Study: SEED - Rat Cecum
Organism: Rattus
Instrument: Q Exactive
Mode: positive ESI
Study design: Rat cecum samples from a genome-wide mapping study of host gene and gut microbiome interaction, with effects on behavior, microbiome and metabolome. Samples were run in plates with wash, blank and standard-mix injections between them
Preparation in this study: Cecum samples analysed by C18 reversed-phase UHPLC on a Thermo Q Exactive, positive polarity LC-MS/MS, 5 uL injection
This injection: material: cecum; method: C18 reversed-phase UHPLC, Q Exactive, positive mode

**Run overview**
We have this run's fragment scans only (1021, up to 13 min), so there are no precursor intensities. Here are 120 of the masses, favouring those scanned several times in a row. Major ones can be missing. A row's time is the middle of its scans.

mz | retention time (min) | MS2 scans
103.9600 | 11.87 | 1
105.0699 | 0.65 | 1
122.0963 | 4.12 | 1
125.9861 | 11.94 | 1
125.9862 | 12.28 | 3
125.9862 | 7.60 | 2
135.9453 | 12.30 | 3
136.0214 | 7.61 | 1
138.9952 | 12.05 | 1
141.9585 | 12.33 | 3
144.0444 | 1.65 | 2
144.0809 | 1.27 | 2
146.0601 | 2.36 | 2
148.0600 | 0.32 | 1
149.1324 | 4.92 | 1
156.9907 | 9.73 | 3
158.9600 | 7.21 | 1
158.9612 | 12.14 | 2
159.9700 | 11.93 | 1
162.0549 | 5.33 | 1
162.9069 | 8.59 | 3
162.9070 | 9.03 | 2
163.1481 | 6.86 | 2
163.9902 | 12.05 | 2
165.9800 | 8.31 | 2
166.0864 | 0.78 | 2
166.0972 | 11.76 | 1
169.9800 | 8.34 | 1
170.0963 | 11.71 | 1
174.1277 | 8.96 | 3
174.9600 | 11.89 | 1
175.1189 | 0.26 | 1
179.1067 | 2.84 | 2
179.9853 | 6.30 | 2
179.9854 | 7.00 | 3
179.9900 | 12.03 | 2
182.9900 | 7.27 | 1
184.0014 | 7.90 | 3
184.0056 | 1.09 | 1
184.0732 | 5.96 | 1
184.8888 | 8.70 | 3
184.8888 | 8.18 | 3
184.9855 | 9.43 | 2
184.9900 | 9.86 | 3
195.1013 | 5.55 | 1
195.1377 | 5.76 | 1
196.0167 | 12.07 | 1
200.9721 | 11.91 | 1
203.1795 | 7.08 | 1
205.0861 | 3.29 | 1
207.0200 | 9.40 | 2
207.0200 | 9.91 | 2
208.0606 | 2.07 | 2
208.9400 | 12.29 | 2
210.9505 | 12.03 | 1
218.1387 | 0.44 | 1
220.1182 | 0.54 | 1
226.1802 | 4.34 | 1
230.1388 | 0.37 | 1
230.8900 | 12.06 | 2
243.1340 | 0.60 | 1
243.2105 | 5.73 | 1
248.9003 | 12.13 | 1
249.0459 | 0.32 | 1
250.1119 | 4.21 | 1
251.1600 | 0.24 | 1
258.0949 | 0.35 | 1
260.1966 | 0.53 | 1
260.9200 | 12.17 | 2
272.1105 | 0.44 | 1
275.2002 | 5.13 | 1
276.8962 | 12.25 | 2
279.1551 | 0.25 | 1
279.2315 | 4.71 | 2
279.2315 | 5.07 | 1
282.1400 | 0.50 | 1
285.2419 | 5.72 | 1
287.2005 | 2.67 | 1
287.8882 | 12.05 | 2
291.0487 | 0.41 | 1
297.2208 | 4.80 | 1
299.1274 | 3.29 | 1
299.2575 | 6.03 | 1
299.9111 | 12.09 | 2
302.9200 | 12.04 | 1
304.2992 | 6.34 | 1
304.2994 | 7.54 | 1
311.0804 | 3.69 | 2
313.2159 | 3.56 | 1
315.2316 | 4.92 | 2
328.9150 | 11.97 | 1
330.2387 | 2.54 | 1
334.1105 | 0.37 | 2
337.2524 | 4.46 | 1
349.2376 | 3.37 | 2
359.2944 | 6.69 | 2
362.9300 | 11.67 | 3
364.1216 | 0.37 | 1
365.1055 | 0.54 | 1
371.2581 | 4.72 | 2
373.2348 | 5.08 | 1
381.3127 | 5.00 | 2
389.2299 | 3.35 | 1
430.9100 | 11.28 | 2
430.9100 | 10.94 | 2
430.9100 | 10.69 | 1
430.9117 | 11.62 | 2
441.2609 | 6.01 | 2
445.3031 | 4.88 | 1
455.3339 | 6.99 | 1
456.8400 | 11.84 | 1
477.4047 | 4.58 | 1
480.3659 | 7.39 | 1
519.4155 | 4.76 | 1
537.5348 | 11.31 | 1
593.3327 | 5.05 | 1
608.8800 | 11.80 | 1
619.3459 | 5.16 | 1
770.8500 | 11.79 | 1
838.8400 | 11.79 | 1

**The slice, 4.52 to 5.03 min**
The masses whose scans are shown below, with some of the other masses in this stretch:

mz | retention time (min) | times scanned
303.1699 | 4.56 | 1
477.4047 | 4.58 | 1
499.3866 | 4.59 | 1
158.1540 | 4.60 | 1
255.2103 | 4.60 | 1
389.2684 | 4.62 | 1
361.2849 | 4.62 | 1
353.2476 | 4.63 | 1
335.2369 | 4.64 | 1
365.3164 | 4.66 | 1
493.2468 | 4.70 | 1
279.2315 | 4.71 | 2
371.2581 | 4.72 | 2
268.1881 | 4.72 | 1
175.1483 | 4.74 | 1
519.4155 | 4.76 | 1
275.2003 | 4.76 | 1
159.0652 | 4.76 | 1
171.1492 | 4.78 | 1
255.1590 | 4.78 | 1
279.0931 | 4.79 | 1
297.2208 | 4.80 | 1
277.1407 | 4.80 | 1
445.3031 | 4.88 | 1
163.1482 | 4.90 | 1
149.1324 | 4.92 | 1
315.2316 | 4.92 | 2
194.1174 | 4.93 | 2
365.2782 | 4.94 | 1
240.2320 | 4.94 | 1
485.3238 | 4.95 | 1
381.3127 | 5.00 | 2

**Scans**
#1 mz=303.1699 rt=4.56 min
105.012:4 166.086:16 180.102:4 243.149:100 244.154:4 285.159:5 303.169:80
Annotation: [M+H]+ of C17H22N2O3; a weak lead is CCC1=C(C)C(=O)NC1=Cc1[nH]c(C)c(CCC(=O)O)c1C or something close to it. Class: Tetrapyrroles and derivatives.
Peak formulas, by exact mass: 303.169 C17H23N2O3+ precursor | 285.159 C17H21N2O2+ (H2O lost) | 243.149 C15H19N2O+ (C2H4O2 lost) | 180.102 C10H14NO2+ | 166.086 C9H12NO2+
Possible structures for C17H22N2O3 [M+H]+ (probability): CCC1=C(C)C(=O)NC1=Cc1[nH]c(C)c(CCC(=O)O)c1C, p=29% | CCC1=C(CC)C(=Cc2[nH]cc(CCC(=O)O)c2C)NC1=O, p=5% | CCC1=C(C)C(=O)NC1=Cc1cc(C)c(CCCC(=O)O)[nH]1, p=4% | other, p=62%

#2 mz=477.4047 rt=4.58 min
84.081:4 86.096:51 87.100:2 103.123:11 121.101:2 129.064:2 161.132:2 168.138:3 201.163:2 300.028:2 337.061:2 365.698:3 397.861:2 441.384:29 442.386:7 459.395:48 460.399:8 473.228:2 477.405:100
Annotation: C29H53N2O3+; most likely C29H52N2O3 as [M+H]+. No structure assigned. Class: Steroids and steroid derivatives.
Peak formulas, by exact mass: 477.405 C29H53N2O3+ precursor | 459.395 C29H51N2O2+ (H2O lost) | 441.384 C29H49N2O+ (2 H2O lost) | 168.138 C10H18NO+ | 161.132 C12H17+ | 103.123 C5H15N2+ | 86.096 C5H12N+ | 84.081 C5H10N+
Possible structures for C29H52N2O3 [M+H]+ (probability): CC(CCC(=O)NCCCCCN)C1CCC2C3CC(O)C4CC(O)CCC4(C)C3CCC12C (in silico), p=10% | CC(CCC(=O)NCCCN(C)C)C1CCC2C3CCC4CC(O)CCC4(C)C3CC(O)C12C, p=5% | other, p=85%

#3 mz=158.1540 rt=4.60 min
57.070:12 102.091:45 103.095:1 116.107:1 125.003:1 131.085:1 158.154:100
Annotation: C9H20NO+; most likely C9H19NO as [M+H]+. No structure assigned.
Peak formulas, by exact mass: 158.154 C9H20NO+ precursor | 102.091 C5H12NO+ (C4H8 lost) | 57.070 C4H9+

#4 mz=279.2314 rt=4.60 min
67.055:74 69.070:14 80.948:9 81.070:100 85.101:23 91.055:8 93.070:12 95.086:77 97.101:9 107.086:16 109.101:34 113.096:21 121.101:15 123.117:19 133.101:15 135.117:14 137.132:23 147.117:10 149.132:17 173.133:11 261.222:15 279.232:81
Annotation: Composition C18H31O2+; not identified further. Class: Fatty Acyls.
Peak formulas, by exact mass: 279.232 C18H31O2+ precursor | 261.222 C18H29O+ (H2O lost) | 149.132 C11H17+ | 147.117 C11H15+ | 137.132 C10H17+ | 135.117 C10H15+ | 133.101 C10H13+ | 123.117 C9H15+ | 121.101 C9H13+ | 113.096 C7H13O+ | 109.101 C8H13+ | 107.086 C8H11+ | 97.101 C7H13+ | 95.086 C7H11+ | 93.070 C7H9+ | 91.055 C7H7+ | 85.101 C6H13+ | 81.070 C6H9+ | 69.070 C5H9+ | 67.055 C5H7+

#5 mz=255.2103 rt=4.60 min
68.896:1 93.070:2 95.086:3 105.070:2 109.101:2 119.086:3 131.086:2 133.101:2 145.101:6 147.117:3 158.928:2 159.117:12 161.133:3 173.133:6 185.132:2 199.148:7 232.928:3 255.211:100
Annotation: Composition C19H27+; not identified further. Class: Steroids and steroid derivatives.
Peak formulas, by exact mass: 255.211 C19H27+ precursor | 199.148 C15H19+ (C4H8 lost) | 185.132 C14H17+ (C5H10 lost) | 173.133 C13H17+ (C6H10 lost) | 161.133 C12H17+ (C7H10 lost) | 159.117 C12H15+ (C7H12 lost) | 147.117 C11H15+ | 145.101 C11H13+ | 133.101 C10H13+ | 131.086 C10H11+ | 119.086 C9H11+ | 109.101 C8H13+ | 105.070 C8H9+ | 95.086 C7H11+ | 93.070 C7H9+

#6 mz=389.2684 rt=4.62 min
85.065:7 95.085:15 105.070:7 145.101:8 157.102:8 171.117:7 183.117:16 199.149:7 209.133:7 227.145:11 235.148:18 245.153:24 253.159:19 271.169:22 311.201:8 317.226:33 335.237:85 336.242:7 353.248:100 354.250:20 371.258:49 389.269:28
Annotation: Composition C24H37O4+; not identified further. Class: Steroids and steroid derivatives.
Peak formulas, by exact mass: 389.269 C24H37O4+ precursor | 371.258 C24H35O3+ (H2O lost) | 353.248 C24H33O2+ (2 H2O lost) | 335.237 C24H31O+ (3 H2O lost) | 317.226 C24H29+ | 311.201 C21H27O2+ | 271.169 C18H23O2+ | 245.153 C16H21O2+ | 209.133 C16H17+ | 199.149 C15H19+ | 183.117 C14H15+ | 171.117 C13H15+ | 157.102 C12H13+ | 145.101 C11H13+ | 105.070 C8H9+ | 95.085 C7H11+ | 85.065 C5H9O+

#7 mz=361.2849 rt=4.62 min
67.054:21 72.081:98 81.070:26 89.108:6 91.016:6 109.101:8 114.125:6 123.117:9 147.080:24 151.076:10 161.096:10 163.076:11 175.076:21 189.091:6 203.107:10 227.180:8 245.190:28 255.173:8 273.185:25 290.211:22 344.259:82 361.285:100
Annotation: Composition C22H37N2O2+; not identified further.
Peak formulas, by exact mass: 361.285 C22H37N2O2+ precursor | 344.259 C22H34NO2+ (NH3 lost) | 290.211 C18H28NO2+ (C4H9N lost) | 273.185 C18H25O2+ (C4H12N2 lost) | 245.190 C17H25O+ | 227.180 C17H23+ | 203.107 C13H15O2+ | 189.091 C12H13O2+ | 175.076 C11H11O2+ | 163.076 C10H11O2+ | 161.096 C11H13O+ | 151.076 C9H11O2+ | 147.080 C10H11O+ | 123.117 C9H15+ | 109.101 C8H13+ | 89.108 C4H13N2+ | 81.070 C6H9+ | 72.081 C4H10N+ | 67.054 C5H7+

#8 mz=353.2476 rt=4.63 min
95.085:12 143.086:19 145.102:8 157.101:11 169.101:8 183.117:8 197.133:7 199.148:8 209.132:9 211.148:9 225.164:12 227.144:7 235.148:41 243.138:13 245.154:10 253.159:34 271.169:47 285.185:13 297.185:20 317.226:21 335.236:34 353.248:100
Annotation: Composition C24H33O2+; not identified further. Class: Steroids and steroid derivatives.
Peak formulas, by exact mass: 353.248 C24H33O2+ precursor | 335.236 C24H31O+ (H2O lost) | 317.226 C24H29+ (2 H2O lost) | 297.185 C20H25O2+ (C4H8 lost) | 285.185 C19H25O2+ (C5H8 lost) | 271.169 C18H23O2+ (C6H10 lost) | 253.159 C18H21O+ | 245.154 C16H21O2+ | 243.138 C16H19O2+ | 235.148 C18H19+ | 227.144 C16H19O+ | 225.164 C17H21+ | 211.148 C16H19+ | 209.132 C16H17+ | 199.148 C15H19+ | 197.133 C15H17+ | 183.117 C14H15+ | 169.101 C13H13+ | 157.101 C12H13+ | 145.102 C11H13+ | 143.086 C11H11+ | 95.085 C7H11+

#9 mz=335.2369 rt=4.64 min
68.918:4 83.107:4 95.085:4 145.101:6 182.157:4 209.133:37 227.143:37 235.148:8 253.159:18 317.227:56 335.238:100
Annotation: Tentative composition C24H31O+. May be an in-source fragment.
Peak formulas, by exact mass: 335.238 C24H31O+ precursor | 317.227 C24H29+ (H2O lost) | 253.159 C18H21O+ (C6H10 lost) | 235.148 C18H19+ | 227.143 C16H19O+ | 209.133 C16H17+ | 145.101 C11H13+ | 95.085 C7H11+

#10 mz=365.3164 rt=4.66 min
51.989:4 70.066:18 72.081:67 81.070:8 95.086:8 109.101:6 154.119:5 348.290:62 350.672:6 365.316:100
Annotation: Tentatively the lipid FA 18:3;O amide of putrescine (C22H40N2O2, [M+H]+).
Peak formulas, by exact mass: 365.316 C22H41N2O2+ precursor | 348.290 C22H38NO2+ (NH3 lost) | 109.101 C8H13+ | 95.086 C7H11+ | 81.070 C6H9+ | 72.081 C4H10N+ | 70.066 C4H8N+

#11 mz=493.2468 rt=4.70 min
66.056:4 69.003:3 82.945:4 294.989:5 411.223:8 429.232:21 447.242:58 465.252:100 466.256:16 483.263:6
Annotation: Neutral losses: CO to 465.252, CH2O2 to 447.242. Tentative formulas, best first: C24H37N4O5S+, score 0.10. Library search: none.

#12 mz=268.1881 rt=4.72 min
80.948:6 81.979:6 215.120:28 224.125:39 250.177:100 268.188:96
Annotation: Neutral losses: H2O to 250.177. Tentative formulas, best first: C13H27NNaO3+, score 0.11. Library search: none.

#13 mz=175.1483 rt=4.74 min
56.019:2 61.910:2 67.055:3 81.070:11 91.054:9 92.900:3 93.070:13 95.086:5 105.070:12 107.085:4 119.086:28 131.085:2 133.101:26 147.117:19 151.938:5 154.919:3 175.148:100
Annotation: Composition C13H19+; not identified further.
Peak formulas, by exact mass: 175.148 C13H19+ precursor | 147.117 C11H15+ (C2H4 lost) | 133.101 C10H13+ (C3H6 lost) | 131.085 C10H11+ (C3H8 lost) | 119.086 C9H11+ (C4H8 lost) | 107.085 C8H11+ (C5H8 lost) | 105.070 C8H9+ (C5H10 lost) | 95.086 C7H11+ (C6H8 lost) | 93.070 C7H9+ (C6H10 lost) | 91.054 C7H7+ (C6H12 lost) | 81.070 C6H9+ (C7H10 lost) | 67.055 C5H7+
Possible structures for C13H20O [M+H-H2O]+ (probability): 2,5,5-trimethyl-1,3,6,7-tetrahydronaphthalen-2-ol, CC1(O)CC=C2C(=CCCC2(C)C)C1, p=12% | CC1=CC2=CC(O)CC(C)(C)C2CC1 (in silico), p=3% | other, p=85%

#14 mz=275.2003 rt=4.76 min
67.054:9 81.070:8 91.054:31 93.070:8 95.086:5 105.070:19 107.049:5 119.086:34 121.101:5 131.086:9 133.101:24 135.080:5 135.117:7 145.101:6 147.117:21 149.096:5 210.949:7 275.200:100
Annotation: Composition C18H27O2+; not identified further. Class: Fatty Acyls.
Peak formulas, by exact mass: 275.200 C18H27O2+ precursor | 149.096 C10H13O+ | 147.117 C11H15+ | 145.101 C11H13+ | 135.117 C10H15+ | 135.080 C9H11O+ | 133.101 C10H13+ | 131.086 C10H11+ | 121.101 C9H13+ | 119.086 C9H11+ | 107.049 C7H7O+ | 105.070 C8H9+ | 95.086 C7H11+ | 93.070 C7H9+ | 91.054 C7H7+ | 81.070 C6H9+ | 67.054 C5H7+

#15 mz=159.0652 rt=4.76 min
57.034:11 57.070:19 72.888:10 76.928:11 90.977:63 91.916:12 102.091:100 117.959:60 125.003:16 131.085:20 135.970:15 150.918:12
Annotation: Likely inorganic or metal-containing ion. This scan alone may not settle the call.

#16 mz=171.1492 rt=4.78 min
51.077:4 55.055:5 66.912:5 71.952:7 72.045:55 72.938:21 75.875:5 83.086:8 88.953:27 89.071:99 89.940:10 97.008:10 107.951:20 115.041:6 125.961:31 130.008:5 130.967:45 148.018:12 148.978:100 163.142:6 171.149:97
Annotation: Tentative composition C9H19N2O+.

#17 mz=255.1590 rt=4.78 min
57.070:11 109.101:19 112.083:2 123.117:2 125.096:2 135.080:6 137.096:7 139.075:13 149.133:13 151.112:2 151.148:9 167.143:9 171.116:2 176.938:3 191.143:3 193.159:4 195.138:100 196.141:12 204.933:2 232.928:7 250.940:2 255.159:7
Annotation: C14H23O4+; most likely C14H22O4 as [M+H]+. No structure assigned.
Peak formulas, by exact mass: 255.159 C14H23O4+ precursor | 195.138 C12H19O2+ (C2H4O2 lost) | 167.143 C11H19O+ (C3H4O3 lost) | 151.148 C11H19+ | 149.133 C11H17+ | 139.075 C8H11O2+ | 137.096 C9H13O+ | 135.080 C9H11O+ | 109.101 C8H13+ | 57.070 C4H9+

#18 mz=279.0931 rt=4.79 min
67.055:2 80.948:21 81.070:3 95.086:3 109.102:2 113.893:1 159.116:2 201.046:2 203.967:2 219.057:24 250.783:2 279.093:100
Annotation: Tentative composition C18H16OP+.

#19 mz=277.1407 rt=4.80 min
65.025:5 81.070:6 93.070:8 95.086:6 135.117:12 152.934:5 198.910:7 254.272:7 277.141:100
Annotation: Comes out with scan 17, and together they fit one molecule, C14H22O4, as [M+H]+ there and [M+Na]+ here. The ion is then C14H22NaO4+.
Peak formulas, by exact mass: 277.141 C14H22NaO4+ precursor | 135.117 C10H15+ | 95.086 C7H11+ | 93.070 C7H9+ | 81.070 C6H9+

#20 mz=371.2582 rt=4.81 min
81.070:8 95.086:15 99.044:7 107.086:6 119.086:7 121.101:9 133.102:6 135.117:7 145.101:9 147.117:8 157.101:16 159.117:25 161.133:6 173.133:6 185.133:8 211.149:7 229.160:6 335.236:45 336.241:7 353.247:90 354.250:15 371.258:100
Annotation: Composition C24H35O3+; not identified further. Class: Steroids and steroid derivatives.
Peak formulas, by exact mass: 371.258 C24H35O3+ precursor | 353.247 C24H33O2+ (H2O lost) | 335.236 C24H31O+ (2 H2O lost) | 211.149 C16H19+ | 185.133 C14H17+ | 173.133 C13H17+ | 161.133 C12H17+ | 159.117 C12H15+ | 157.101 C12H13+ | 147.117 C11H15+ | 145.101 C11H13+ | 135.117 C10H15+ | 133.102 C10H13+ | 121.101 C9H13+ | 119.086 C9H11+ | 107.086 C8H11+ | 99.044 C5H7O2+ | 95.086 C7H11+ | 81.070 C6H9+

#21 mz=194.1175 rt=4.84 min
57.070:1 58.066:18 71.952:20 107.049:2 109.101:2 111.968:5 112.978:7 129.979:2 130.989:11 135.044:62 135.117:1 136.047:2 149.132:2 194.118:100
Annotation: C11H16NO2+; most likely C11H16NO2 as [M]+. No structure assigned.
Peak formulas, by exact mass: 194.118 C11H16NO2+ precursor | 135.044 C8H7O2+ (C3H9N lost) | 58.066 C3H8N+
Possible structures for C11H16NO2 [M]+ (probability): (4-carboxyphenyl)methyl-trimethylazanium, C[N+](C)(C)Cc1ccc(C(=O)O)cc1, p=48% | (3-carboxyphenyl)methyl-trimethylazanium, C[N+](C)(C)Cc1cccc(C(=O)O)c1, p=3% | other, p=49%

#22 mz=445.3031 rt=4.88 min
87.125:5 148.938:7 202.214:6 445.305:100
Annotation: Tentative composition C24H42N2NaO4+. This scan alone may not settle the call.

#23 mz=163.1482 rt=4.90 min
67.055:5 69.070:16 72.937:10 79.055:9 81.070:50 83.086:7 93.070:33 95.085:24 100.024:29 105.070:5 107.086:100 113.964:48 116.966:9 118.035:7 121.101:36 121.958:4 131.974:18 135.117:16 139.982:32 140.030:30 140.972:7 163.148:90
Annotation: Composition C12H19+; not identified further.
Peak formulas, by exact mass: 163.148 C12H19+ precursor | 135.117 C10H15+ (C2H4 lost) | 121.101 C9H13+ (C3H6 lost) | 107.086 C8H11+ (C4H8 lost) | 105.070 C8H9+ (C4H10 lost) | 95.085 C7H11+ (C5H8 lost) | 93.070 C7H9+ (C5H10 lost) | 83.086 C6H11+ (C6H8 lost) | 81.070 C6H9+ (C6H10 lost) | 79.055 C6H7+ (C6H12 lost) | 69.070 C5H9+ (C7H10 lost) | 67.055 C5H7+ (C7H12 lost)

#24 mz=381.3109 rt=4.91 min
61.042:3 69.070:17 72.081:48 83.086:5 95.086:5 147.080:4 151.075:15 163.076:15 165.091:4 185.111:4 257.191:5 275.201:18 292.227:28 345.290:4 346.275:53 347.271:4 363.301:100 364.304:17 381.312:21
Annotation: C22H41N2O3+; most likely C22H40N2O3 as [M+H]+. No structure assigned.
Peak formulas, by exact mass: 381.312 C22H41N2O3+ precursor | 363.301 C22H39N2O2+ (H2O lost) | 346.275 C22H36NO2+ (H2O + NH3 lost) | 292.227 C18H30NO2+ (C4H11NO lost) | 165.091 C10H13O2+ | 163.076 C10H11O2+ | 151.075 C9H11O2+ | 95.086 C7H11+ | 83.086 C6H11+ | 72.081 C4H10N+ | 69.070 C5H9+

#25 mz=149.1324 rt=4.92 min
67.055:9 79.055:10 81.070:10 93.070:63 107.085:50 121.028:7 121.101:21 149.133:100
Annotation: Composition C11H17+; not identified further.
Peak formulas, by exact mass: 149.133 C11H17+ precursor | 121.101 C9H13+ (C2H4 lost) | 107.085 C8H11+ (C3H6 lost) | 93.070 C7H9+ (C4H8 lost) | 81.070 C6H9+ (C5H8 lost) | 79.055 C6H7+ (C5H10 lost) | 67.055 C5H7+ (C6H10 lost)

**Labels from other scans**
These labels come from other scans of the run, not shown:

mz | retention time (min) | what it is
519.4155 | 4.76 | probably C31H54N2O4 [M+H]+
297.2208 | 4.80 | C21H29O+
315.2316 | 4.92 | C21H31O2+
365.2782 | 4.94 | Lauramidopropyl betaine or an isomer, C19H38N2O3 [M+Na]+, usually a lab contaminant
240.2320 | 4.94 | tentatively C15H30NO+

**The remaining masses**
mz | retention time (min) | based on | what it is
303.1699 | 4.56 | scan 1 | tentatively CCC1=C(C)C(=O)NC1=Cc1[nH]c(C)c(CCC(=O)O)c1C or an isomer, C17H22N2O3 [M+H]+
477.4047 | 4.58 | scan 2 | probably C29H52N2O3 [M+H]+
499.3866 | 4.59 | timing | probably [M+Na]+ of the molecule that gives 477.4047 (C29H52N2O3)
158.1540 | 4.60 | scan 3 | probably C9H19NO [M+H]+
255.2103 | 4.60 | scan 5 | C19H27+
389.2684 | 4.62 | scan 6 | C24H37O4+
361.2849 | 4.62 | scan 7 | C22H37N2O2+
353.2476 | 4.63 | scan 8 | C24H33O2+
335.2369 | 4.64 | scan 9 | tentatively C24H31O+
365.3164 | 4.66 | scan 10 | tentatively FA 18:3;O amide of putrescine, C22H40N2O2 [M+H]+
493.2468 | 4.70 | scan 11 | unassigned
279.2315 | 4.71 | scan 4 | C18H31O2+
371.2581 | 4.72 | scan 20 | C24H35O3+
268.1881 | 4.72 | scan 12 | unassigned
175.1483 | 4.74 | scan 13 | C13H19+
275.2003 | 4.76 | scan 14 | C18H27O2+
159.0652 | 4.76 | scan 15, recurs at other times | probably an inorganic or metal-containing ion (perhaps background, or a peak's tail)
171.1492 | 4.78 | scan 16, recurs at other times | tentatively C9H19N2O+ (perhaps background, or a peak's tail)
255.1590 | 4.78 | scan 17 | probably C14H22O4 [M+H]+
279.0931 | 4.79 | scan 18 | tentatively C18H16OP+
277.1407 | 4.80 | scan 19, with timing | probably [M+Na]+ of the molecule that gives 255.1590 (C14H22O4)
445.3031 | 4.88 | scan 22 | tentatively C24H42N2NaO4+
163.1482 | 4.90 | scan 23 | C12H19+
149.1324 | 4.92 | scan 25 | C11H17+
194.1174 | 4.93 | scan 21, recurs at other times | probably C11H16NO2 [M]+ (perhaps background, or a peak's tail)
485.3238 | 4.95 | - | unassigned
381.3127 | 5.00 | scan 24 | probably C22H40N2O3 [M+H]+

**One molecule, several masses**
- At 4.58 min, 2 masses probably come from one molecule, C29H52N2O3: 477.4047 [M+H]+ and 499.3866 [M+Na]+.
- At 4.78 min, 2 masses probably come from one molecule, C14H22O4: 255.1590 [M+H]+ and 277.1407 [M+Na]+.